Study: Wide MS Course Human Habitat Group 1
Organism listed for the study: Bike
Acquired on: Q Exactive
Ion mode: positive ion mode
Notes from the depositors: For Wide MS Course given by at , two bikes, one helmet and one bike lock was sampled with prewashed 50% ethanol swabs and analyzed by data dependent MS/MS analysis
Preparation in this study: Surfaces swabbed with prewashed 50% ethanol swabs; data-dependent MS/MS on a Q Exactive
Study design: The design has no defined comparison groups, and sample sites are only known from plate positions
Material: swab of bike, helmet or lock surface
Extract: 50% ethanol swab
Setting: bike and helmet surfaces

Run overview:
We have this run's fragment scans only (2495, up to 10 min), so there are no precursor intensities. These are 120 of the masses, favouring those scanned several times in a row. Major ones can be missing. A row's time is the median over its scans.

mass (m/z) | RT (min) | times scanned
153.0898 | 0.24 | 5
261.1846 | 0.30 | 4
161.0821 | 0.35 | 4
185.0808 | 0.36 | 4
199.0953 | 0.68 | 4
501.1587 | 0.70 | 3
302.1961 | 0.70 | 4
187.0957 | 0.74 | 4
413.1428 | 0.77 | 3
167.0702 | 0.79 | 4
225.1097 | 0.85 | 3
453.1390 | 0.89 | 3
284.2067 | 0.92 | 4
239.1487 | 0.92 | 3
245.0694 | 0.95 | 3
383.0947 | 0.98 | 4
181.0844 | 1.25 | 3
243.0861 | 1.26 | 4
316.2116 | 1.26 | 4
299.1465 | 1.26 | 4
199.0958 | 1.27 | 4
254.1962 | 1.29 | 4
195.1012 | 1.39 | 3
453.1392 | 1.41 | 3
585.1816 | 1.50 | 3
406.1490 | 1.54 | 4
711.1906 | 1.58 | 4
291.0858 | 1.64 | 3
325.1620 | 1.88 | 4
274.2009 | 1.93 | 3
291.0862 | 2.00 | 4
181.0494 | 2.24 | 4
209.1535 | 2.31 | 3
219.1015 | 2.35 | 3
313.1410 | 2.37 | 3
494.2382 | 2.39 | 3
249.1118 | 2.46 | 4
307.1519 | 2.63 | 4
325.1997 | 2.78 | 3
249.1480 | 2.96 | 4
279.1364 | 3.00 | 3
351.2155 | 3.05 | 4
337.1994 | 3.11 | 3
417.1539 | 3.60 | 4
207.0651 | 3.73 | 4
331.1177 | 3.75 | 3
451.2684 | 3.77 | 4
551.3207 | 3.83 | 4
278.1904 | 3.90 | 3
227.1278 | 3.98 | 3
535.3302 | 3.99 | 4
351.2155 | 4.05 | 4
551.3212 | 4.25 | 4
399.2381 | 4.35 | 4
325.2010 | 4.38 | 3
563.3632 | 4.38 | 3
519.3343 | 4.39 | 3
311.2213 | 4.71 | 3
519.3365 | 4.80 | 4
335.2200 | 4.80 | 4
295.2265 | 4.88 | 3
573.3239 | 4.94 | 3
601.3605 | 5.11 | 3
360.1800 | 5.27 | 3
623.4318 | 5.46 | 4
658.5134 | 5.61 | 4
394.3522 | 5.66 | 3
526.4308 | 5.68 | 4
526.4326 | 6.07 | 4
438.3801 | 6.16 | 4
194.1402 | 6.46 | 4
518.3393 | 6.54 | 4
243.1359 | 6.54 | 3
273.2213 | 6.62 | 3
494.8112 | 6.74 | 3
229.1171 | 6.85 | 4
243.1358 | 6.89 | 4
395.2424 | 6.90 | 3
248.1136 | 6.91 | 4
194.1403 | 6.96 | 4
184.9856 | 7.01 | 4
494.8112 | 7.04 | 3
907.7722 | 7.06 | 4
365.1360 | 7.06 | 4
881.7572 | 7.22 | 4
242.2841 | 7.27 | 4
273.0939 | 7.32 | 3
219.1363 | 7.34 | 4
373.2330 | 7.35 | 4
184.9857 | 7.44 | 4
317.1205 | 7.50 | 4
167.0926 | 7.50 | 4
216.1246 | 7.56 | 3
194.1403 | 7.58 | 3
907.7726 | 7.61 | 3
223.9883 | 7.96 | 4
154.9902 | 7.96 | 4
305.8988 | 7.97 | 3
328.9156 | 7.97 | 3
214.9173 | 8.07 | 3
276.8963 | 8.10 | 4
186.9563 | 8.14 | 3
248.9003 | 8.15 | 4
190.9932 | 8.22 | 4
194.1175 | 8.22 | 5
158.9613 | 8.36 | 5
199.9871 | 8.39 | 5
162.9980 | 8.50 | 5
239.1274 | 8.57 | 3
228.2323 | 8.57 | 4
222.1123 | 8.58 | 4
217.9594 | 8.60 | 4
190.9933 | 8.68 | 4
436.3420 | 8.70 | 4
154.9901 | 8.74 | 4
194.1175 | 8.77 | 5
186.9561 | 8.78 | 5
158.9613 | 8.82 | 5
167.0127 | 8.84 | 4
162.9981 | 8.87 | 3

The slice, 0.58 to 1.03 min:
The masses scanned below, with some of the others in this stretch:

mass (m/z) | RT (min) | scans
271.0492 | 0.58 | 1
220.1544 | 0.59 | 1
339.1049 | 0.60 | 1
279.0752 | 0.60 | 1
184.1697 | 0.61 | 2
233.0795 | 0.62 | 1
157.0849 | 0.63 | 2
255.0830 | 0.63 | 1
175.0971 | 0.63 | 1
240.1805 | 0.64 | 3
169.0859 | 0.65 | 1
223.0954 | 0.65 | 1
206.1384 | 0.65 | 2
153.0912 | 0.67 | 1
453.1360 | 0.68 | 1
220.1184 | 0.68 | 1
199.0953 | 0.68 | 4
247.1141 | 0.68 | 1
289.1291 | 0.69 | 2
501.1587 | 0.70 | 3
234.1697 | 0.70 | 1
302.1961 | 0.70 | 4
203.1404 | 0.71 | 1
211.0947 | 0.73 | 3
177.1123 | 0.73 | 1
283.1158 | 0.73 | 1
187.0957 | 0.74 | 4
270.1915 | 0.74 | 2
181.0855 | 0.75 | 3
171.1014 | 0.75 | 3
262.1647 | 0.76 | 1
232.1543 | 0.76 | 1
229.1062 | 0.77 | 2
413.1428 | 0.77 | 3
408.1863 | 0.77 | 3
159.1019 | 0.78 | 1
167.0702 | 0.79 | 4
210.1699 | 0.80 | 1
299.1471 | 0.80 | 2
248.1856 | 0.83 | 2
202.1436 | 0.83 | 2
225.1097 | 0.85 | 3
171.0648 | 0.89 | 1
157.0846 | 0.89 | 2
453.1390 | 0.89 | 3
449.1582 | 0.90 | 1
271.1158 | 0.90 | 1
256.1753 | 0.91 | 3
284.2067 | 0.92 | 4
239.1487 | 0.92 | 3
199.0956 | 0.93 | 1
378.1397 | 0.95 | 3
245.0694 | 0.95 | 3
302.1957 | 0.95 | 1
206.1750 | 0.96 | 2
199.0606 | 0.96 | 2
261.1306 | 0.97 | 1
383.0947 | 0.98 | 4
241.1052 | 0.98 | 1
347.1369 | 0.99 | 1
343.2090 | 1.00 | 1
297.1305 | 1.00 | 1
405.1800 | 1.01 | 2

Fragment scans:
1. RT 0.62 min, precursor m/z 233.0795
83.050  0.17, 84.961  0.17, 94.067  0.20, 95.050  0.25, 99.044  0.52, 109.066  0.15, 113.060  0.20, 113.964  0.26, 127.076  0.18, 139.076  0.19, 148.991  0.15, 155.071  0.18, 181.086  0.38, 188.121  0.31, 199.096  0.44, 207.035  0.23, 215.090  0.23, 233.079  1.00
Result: Low-mass fragments fit 155.071 C8H11O3+, 127.076 C7H11O2+, 113.060 C6H9O2+, 99.044 C5H7O2+, 95.050 C6H7O+. Formula: undetermined. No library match.

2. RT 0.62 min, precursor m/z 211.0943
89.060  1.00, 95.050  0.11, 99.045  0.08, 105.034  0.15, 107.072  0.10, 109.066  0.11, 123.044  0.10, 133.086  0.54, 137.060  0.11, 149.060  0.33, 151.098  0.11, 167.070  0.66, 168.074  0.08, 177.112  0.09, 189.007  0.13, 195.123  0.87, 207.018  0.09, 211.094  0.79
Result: Tentative composition C9H16NaO4+. Another ion of the same compound would help confirm this.

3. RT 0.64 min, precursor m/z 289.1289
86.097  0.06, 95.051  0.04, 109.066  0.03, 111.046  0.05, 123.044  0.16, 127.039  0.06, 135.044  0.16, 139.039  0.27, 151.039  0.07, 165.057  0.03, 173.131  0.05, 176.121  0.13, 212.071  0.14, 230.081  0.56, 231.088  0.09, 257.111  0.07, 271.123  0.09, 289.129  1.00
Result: Peaks explained: 231.088 C11H11N4O2+, 230.081 C13H12NO3+, 212.071 C13H10NO2+, 139.039 C7H7O3+, 135.044 C8H7O2+, 123.044 C7H7O2+. Ion C14H17N4O3+, likely [M+H]+ of C14H16N4O3; structure open. Confidence 0.76.

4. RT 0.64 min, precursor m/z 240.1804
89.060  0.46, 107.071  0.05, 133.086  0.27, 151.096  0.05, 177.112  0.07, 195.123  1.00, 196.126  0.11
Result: Precursor loses C2H7N to 195.123. Fragment formulas: 195.123 C8H19O5+, 177.112 C8H17O4+, 89.060 C4H9O2+. Likely 3,6,9,12-Tetraoxatetradecan-1-ol, CCOCCOCCOCCOCCO (C10H22O5, [M+NH4]+). Confidence 0.73. Class: Organooxygen compounds.
Candidates for C10H22O5 [M+NH4]+, with the chance of each:
  3,6,9,12-Tetraoxatetradecan-1-ol, CCOCCOCCOCCOCCO, p=73%
  other, p=27%

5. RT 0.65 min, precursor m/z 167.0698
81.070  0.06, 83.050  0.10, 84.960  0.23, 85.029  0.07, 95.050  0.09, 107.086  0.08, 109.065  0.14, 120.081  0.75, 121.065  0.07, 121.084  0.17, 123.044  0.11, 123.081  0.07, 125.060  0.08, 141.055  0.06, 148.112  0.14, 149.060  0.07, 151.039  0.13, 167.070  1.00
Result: Precursor loses C2H2O to 125.060. Low-mass fragments fit 123.044 C7H7O2+, 109.065 C7H9O+, 107.086 C8H11+, 95.050 C6H7O+, 83.050 C5H7O+. Formula: undetermined. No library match.

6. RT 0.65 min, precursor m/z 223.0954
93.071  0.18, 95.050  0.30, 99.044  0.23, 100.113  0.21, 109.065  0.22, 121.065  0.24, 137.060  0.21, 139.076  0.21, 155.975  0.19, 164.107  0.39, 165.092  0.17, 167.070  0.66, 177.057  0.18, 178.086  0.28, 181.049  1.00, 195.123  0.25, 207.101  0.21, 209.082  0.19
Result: Precursor loses C3H6 to 181.049. Tentative composition C12H15O4+.

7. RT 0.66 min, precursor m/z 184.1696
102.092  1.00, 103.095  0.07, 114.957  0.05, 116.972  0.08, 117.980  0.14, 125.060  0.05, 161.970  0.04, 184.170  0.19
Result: Ion C11H22NO+, likely [M+H]+ of C11H21NO; structure open. Confidence 0.75.

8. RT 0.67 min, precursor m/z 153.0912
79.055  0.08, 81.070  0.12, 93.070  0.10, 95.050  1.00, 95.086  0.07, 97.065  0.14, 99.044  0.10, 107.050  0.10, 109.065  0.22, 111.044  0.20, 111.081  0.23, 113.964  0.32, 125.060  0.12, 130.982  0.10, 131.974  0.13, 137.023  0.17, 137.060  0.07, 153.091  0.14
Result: Precursor loses C2H4 to 125.060, C2H2O to 111.081, C3H6 to 111.044, C2H4O2 to 93.070. Peaks explained: 111.081 C7H11O+, 111.044 C6H7O2+, 109.065 C7H9O+, 95.050 C6H7O+. Ion C9H13O2+, likely [M+H]+ of C9H12O2; structure open. Confidence 0.70.

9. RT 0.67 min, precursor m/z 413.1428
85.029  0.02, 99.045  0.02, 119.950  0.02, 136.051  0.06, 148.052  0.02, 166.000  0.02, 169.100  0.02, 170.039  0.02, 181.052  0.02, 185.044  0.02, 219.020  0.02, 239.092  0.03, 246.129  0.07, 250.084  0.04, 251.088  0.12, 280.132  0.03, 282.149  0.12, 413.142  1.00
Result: Ion C17H26NaO10+, likely [M+Na]+ of C17H26O10; structure open. A better scan would help confirm this. Confidence 0.86.
Candidates for C17H26O10 [M+Na]+, with the chance of each:
  COc1cc(CC(O)CO)cc(OC)c1OC1OC(CO)C(O)C(O)C1O, p=39%
  other, p=61%

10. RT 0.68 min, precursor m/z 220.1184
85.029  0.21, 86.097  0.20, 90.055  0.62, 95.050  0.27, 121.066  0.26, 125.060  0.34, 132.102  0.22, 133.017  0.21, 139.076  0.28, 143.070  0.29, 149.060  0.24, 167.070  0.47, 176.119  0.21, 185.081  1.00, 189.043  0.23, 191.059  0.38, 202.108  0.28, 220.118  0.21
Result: Precursor loses H2O to 202.108, H2O + NH3 to 185.081. Assigned ions: 185.081 C9H13O4+, 90.055 C3H8NO2+. Tentative composition C9H18NO5+. Confidence 0.87.

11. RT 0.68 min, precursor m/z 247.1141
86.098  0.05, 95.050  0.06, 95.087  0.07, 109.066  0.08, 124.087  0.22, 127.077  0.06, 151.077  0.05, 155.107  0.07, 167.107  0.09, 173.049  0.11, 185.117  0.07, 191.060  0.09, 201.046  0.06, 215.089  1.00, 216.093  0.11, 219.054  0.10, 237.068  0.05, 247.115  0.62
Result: Precursor loses CH4O to 215.089. Formula: undetermined. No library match.

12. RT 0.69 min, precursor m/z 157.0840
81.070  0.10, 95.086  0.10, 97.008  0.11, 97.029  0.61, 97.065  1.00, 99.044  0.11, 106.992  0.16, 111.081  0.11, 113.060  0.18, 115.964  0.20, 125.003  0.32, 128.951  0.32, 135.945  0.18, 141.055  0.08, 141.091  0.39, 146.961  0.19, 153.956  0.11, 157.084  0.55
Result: Tentative composition C6H14NaO3+. The call may need more than this one scan. Much of the strong signal is not assigned to this ion.

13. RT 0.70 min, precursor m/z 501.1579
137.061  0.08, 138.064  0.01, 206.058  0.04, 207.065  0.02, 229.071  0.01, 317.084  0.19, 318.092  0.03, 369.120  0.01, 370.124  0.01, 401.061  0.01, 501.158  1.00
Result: Fragments: 317.084 C11H18NaO9+, 207.065 C11H11O4+. Tentatively COc1cc(OC)c(OC2OC(COC3OCC(O)(CO)C3O)C(O)C(O)C2O)c(OC)c1 or a related isomer (C20H30O13, [M+Na]+). Confidence 0.51. Class: Organooxygen compounds.

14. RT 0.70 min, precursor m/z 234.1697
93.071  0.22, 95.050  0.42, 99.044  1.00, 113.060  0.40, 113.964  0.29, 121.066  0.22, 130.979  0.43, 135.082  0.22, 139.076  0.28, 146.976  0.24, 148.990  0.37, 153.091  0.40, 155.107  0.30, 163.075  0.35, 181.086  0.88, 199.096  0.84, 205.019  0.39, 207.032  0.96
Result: Ion C11H24NO4+, likely [M+NH4]+ of C11H20O4; structure open. Much of the strong signal is not assigned to this ion.

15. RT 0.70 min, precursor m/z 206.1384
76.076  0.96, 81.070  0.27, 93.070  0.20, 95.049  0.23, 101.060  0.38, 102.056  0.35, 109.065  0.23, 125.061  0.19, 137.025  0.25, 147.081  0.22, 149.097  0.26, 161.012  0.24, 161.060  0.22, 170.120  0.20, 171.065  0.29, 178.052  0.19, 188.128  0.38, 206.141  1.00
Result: Precursor loses H2O to 188.128. Low-mass fragments fit 102.056 C4H8NO2+, 101.060 C5H9O2+, 76.076 C3H10NO+. Tentative formulas, best first: C9H20NO4+, score 0.87. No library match.

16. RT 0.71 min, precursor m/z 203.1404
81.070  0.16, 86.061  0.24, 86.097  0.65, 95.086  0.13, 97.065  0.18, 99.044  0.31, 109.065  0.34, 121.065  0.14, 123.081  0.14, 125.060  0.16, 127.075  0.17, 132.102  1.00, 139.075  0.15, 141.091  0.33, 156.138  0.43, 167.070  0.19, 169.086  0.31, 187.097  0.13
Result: Low-mass fragments fit 156.138 C9H18NO+, 132.102 C6H14NO2+, 109.065 C7H9O+, 99.044 C5H7O2+, 86.097 C5H12N+. Commonly read as 86.097 (leucine or isoleucine immonium), though other structures fit. Formula: undetermined. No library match.

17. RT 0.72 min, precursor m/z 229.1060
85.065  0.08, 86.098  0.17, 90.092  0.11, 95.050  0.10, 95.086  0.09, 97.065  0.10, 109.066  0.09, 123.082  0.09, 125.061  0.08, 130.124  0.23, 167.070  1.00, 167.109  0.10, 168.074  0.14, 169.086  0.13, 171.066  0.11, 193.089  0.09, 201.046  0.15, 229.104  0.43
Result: Precursor loses C2H4O2 to 169.086. Low-mass fragments fit 171.066 C8H11O4+, 97.065 C6H9O+, 95.086 C7H11+, 95.050 C6H7O+, 90.092 C4H12NO+. Formula: undetermined. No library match.

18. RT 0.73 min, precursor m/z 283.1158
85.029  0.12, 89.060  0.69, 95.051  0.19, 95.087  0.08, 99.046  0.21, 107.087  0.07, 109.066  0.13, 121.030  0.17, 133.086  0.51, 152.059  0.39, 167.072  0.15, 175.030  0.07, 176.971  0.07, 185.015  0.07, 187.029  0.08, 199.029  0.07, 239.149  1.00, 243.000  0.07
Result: Low-mass fragments fit 89.060 C4H9O2+. Commonly read as 89.060 (polyethylene glycol unit), though other structures fit. Formula: undetermined. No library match.

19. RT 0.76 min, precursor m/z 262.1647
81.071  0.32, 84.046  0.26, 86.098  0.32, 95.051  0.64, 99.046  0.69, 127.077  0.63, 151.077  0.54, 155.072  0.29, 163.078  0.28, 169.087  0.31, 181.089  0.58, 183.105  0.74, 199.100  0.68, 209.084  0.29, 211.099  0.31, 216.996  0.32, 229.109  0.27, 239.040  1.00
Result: Tentative composition C12H24NO5+. A better scan would help confirm this.

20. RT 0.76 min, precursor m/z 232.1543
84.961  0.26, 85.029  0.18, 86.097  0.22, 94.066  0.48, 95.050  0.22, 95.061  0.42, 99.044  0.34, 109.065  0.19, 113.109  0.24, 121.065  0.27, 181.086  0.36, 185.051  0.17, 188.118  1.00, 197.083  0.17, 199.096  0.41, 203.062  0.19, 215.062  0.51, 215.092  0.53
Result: Precursor loses C6H10O4 to 86.097. Tentative composition C11H22NO4+. Much of the strong signal is not assigned to this ion.

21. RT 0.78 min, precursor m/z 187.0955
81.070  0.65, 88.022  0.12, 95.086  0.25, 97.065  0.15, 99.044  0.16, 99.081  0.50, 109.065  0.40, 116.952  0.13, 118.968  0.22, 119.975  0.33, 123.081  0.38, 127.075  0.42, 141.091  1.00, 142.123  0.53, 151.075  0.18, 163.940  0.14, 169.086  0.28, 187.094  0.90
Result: Precursor loses H2O to 169.086, 2 H2O to 151.075, CH2O2 to 141.091, C2H4O2 to 127.075. Low-mass fragments fit 141.091 C8H13O2+, 127.075 C7H11O2+, 109.065 C7H9O+, 99.081 C6H11O+, 81.070 C6H9+. Formula: undetermined. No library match.

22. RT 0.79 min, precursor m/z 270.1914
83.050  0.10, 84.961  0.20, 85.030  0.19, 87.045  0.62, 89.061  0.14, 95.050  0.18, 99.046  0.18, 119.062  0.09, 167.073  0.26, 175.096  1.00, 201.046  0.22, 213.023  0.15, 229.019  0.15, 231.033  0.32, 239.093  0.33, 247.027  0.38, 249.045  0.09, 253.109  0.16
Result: Formula: undetermined. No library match.

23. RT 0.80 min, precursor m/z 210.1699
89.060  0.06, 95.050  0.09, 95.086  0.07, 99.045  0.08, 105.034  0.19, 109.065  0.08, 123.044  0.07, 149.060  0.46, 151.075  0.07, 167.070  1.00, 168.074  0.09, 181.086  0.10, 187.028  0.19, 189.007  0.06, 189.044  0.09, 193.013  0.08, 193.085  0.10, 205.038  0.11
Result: Formula: undetermined. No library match.

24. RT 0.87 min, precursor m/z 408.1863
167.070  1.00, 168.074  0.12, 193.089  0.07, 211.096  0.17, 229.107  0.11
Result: This mass peaks at the same time as that of scan 9, and the two masses fit one molecule, C17H26O10, as [M+Na]+ there and [M+NH4]+ here. Tentatively COc1cc(CC(O)CO)cc(OC)c1OC1OC(CO)C(O)C(O)C1O or a related isomer (C17H26O10, [M+NH4]+). Confidence 0.53.

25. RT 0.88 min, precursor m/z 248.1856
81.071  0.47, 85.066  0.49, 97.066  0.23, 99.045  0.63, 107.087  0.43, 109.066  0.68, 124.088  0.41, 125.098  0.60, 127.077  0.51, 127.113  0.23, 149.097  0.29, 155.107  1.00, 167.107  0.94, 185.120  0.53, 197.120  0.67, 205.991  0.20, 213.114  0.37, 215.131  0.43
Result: Fragments: 167.107 C10H15O2+, 155.107 C9H15O2+, 97.066 C6H9O+. Ion C12H26NO4+, likely [M+NH4]+ of C12H22O4; structure open.

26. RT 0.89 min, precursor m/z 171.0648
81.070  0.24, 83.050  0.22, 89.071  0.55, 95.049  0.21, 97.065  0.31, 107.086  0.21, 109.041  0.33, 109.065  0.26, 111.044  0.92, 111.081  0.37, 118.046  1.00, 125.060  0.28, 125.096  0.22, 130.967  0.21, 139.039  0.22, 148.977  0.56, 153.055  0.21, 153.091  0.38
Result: Precursor loses CH4O to 139.039, CH2O2 to 125.060, C2H4O2 to 111.044, C2H2O3 to 97.065. Ion C8H11O4+, likely [M+H]+ of C8H10O4; structure open. Confidence 0.96.

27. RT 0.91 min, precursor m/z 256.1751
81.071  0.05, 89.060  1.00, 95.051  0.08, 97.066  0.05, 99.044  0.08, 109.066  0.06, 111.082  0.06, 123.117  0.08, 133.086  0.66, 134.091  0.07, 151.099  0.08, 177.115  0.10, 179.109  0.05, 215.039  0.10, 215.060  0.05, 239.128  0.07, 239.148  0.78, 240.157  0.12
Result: Precursor loses NH3 to 239.148. Tentatively pentaethylene glycol, OCCOCCOCCOCCOCCO (C10H22O6, [M+NH4]+). A better scan would help confirm this. Confidence 0.59.
Candidates for C10H22O6 [M+NH4]+, with the chance of each:
  pentaethylene glycol, OCCOCCOCCOCCOCCO, p=59%
  other, p=41%

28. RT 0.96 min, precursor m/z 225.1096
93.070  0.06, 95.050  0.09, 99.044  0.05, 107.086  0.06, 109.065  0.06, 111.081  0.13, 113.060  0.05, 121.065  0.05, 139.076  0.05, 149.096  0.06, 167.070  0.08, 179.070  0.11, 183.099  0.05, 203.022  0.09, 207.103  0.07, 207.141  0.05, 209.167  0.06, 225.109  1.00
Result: Precursor loses C2H2O to 183.099. Tentative composition C10H18NaO4+. A better scan would help confirm this.

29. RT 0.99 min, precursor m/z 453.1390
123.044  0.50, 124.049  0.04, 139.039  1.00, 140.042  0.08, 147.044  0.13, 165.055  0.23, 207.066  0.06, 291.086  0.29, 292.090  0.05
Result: Precursor loses C6H10O5 to 291.086. Tentatively Catechin 7-O-glucopyranoside, OCC1OC(Oc2cc(O)c3c(c2)OC(c2ccc(O)c(O)c2)C(O)C3)C(O)C(O)C1O or a related isomer (C21H24O11, [M+H]+). Confidence 0.50. Class: Flavonoids.

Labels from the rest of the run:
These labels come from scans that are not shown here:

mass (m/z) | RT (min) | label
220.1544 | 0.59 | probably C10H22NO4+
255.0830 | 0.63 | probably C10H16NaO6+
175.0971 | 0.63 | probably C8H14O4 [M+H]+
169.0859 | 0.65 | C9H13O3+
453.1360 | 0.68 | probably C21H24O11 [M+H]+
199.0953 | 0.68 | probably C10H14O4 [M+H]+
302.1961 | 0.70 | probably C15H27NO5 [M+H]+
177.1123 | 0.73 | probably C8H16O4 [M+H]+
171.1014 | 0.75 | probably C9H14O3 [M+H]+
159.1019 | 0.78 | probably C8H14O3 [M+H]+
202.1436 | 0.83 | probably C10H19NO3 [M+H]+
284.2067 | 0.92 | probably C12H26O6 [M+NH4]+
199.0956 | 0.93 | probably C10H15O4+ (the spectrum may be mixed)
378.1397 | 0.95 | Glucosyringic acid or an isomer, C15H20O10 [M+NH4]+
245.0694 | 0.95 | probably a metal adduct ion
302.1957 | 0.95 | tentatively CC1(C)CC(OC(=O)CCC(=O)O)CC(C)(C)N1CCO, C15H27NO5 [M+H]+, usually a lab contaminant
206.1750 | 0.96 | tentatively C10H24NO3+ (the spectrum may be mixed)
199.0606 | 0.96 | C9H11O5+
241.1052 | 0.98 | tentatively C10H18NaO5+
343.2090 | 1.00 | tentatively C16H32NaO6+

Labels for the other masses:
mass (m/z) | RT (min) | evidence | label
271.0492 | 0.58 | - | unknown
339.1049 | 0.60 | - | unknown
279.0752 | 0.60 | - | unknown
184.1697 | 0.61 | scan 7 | probably C11H21NO [M+H]+
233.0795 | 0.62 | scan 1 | unknown
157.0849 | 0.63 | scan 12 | tentatively C6H14NaO3+ (the spectrum may be mixed)
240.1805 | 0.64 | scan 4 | likely 3,6,9,12-Tetraoxatetradecan-1-ol, C10H22O5 [M+NH4]+, usually a lab contaminant
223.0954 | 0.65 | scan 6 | tentatively C12H15O4+
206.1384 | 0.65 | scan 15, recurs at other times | unknown (perhaps background, or a peak's tail)
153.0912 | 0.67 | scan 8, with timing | probably [M+H-H2O]+ of the molecule that gives 171.1014 (C9H14O3)
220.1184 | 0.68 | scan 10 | tentatively C9H18NO5+
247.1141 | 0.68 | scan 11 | unknown
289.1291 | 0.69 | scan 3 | probably C14H16N4O3 [M+H]+
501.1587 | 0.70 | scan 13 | tentatively COc1cc(OC)c(OC2OC(COC3OCC(O)(CO)C3O)C(O)C(O)C2O)c(OC)c1 or an isomer, C20H30O13 [M+Na]+
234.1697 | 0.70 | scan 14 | probably C11H20O4 [M+NH4]+ (the spectrum may be mixed)
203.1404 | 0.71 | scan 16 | unknown
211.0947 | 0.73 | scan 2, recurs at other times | tentatively C9H16NaO4+ (perhaps background, or a peak's tail)
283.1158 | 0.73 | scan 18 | unknown
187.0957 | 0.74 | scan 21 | unknown
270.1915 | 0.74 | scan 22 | unknown
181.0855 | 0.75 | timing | probably [M+H-H2O]+ of the molecule that gives 199.0953 (C10H14O4)
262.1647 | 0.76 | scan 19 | tentatively C12H24NO5+
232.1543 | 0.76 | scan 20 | tentatively C11H22NO4+ (the spectrum may be mixed)
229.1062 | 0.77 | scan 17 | unknown
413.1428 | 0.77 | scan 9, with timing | probably [M+Na]+ of the molecule that gives 408.1863 (tentatively COc1cc(CC(O)CO)cc(OC)c1OC1OC(CO)C(O)C(O)C1O or an isomer)
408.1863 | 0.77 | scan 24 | tentatively COc1cc(CC(O)CO)cc(OC)c1OC1OC(CO)C(O)C(O)C1O or an isomer, C17H26O10 [M+NH4]+
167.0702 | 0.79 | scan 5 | unknown
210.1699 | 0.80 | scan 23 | unknown
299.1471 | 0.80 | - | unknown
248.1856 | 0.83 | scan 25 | probably C12H22O4 [M+NH4]+
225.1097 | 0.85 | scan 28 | tentatively C10H18NaO4+
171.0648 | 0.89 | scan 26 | probably C8H10O4 [M+H]+
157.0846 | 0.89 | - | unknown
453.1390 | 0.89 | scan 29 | tentatively Catechin 7-O-glucopyranoside or an isomer, C21H24O11 [M+H]+
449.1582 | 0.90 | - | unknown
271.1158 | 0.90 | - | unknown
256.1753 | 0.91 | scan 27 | tentatively pentaethylene glycol, C10H22O6 [M+NH4]+, usually a lab contaminant
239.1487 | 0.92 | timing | probably [M+H]+ of the molecule that gives 256.1753 (tentatively pentaethylene glycol), usually a lab contaminant
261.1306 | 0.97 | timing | probably [M+Na]+ of the molecule that gives 256.1753 (tentatively pentaethylene glycol), usually a lab contaminant
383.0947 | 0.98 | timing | probably [M+Na]+ of the molecule that gives 378.1397 (Glucosyringic acid or an isomer)
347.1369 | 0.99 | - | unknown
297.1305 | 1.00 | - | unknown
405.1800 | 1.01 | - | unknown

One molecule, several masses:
- At 0.68 min, 2 masses probably come from one molecule, C10H14O4: 199.0953 [M+H]+ and 181.0855 [M+H-H2O]+.
- At 0.75 min, 2 masses probably come from one molecule, C9H14O3: 171.1014 [M+H]+ and 153.0912 [M+H-H2O]+.
- At 0.77 min, 2 masses probably come from one molecule, tentatively COc1cc(CC(O)CO)cc(OC)c1OC1OC(CO)C(O)C(O)C1O or an isomer (C17H26O10): 408.1863 [M+NH4]+ and 413.1428 [M+Na]+.
- At 0.91 min, 3 masses probably come from one molecule, tentatively pentaethylene glycol (C10H22O6), usually a lab contaminant: 256.1753 [M+NH4]+, 239.1487 [M+H]+ and 261.1306 [M+Na]+.
- At 0.95 min, 2 masses probably come from one molecule, Glucosyringic acid or an isomer (C15H20O10): 378.1397 [M+NH4]+ and 383.0947 [M+Na]+.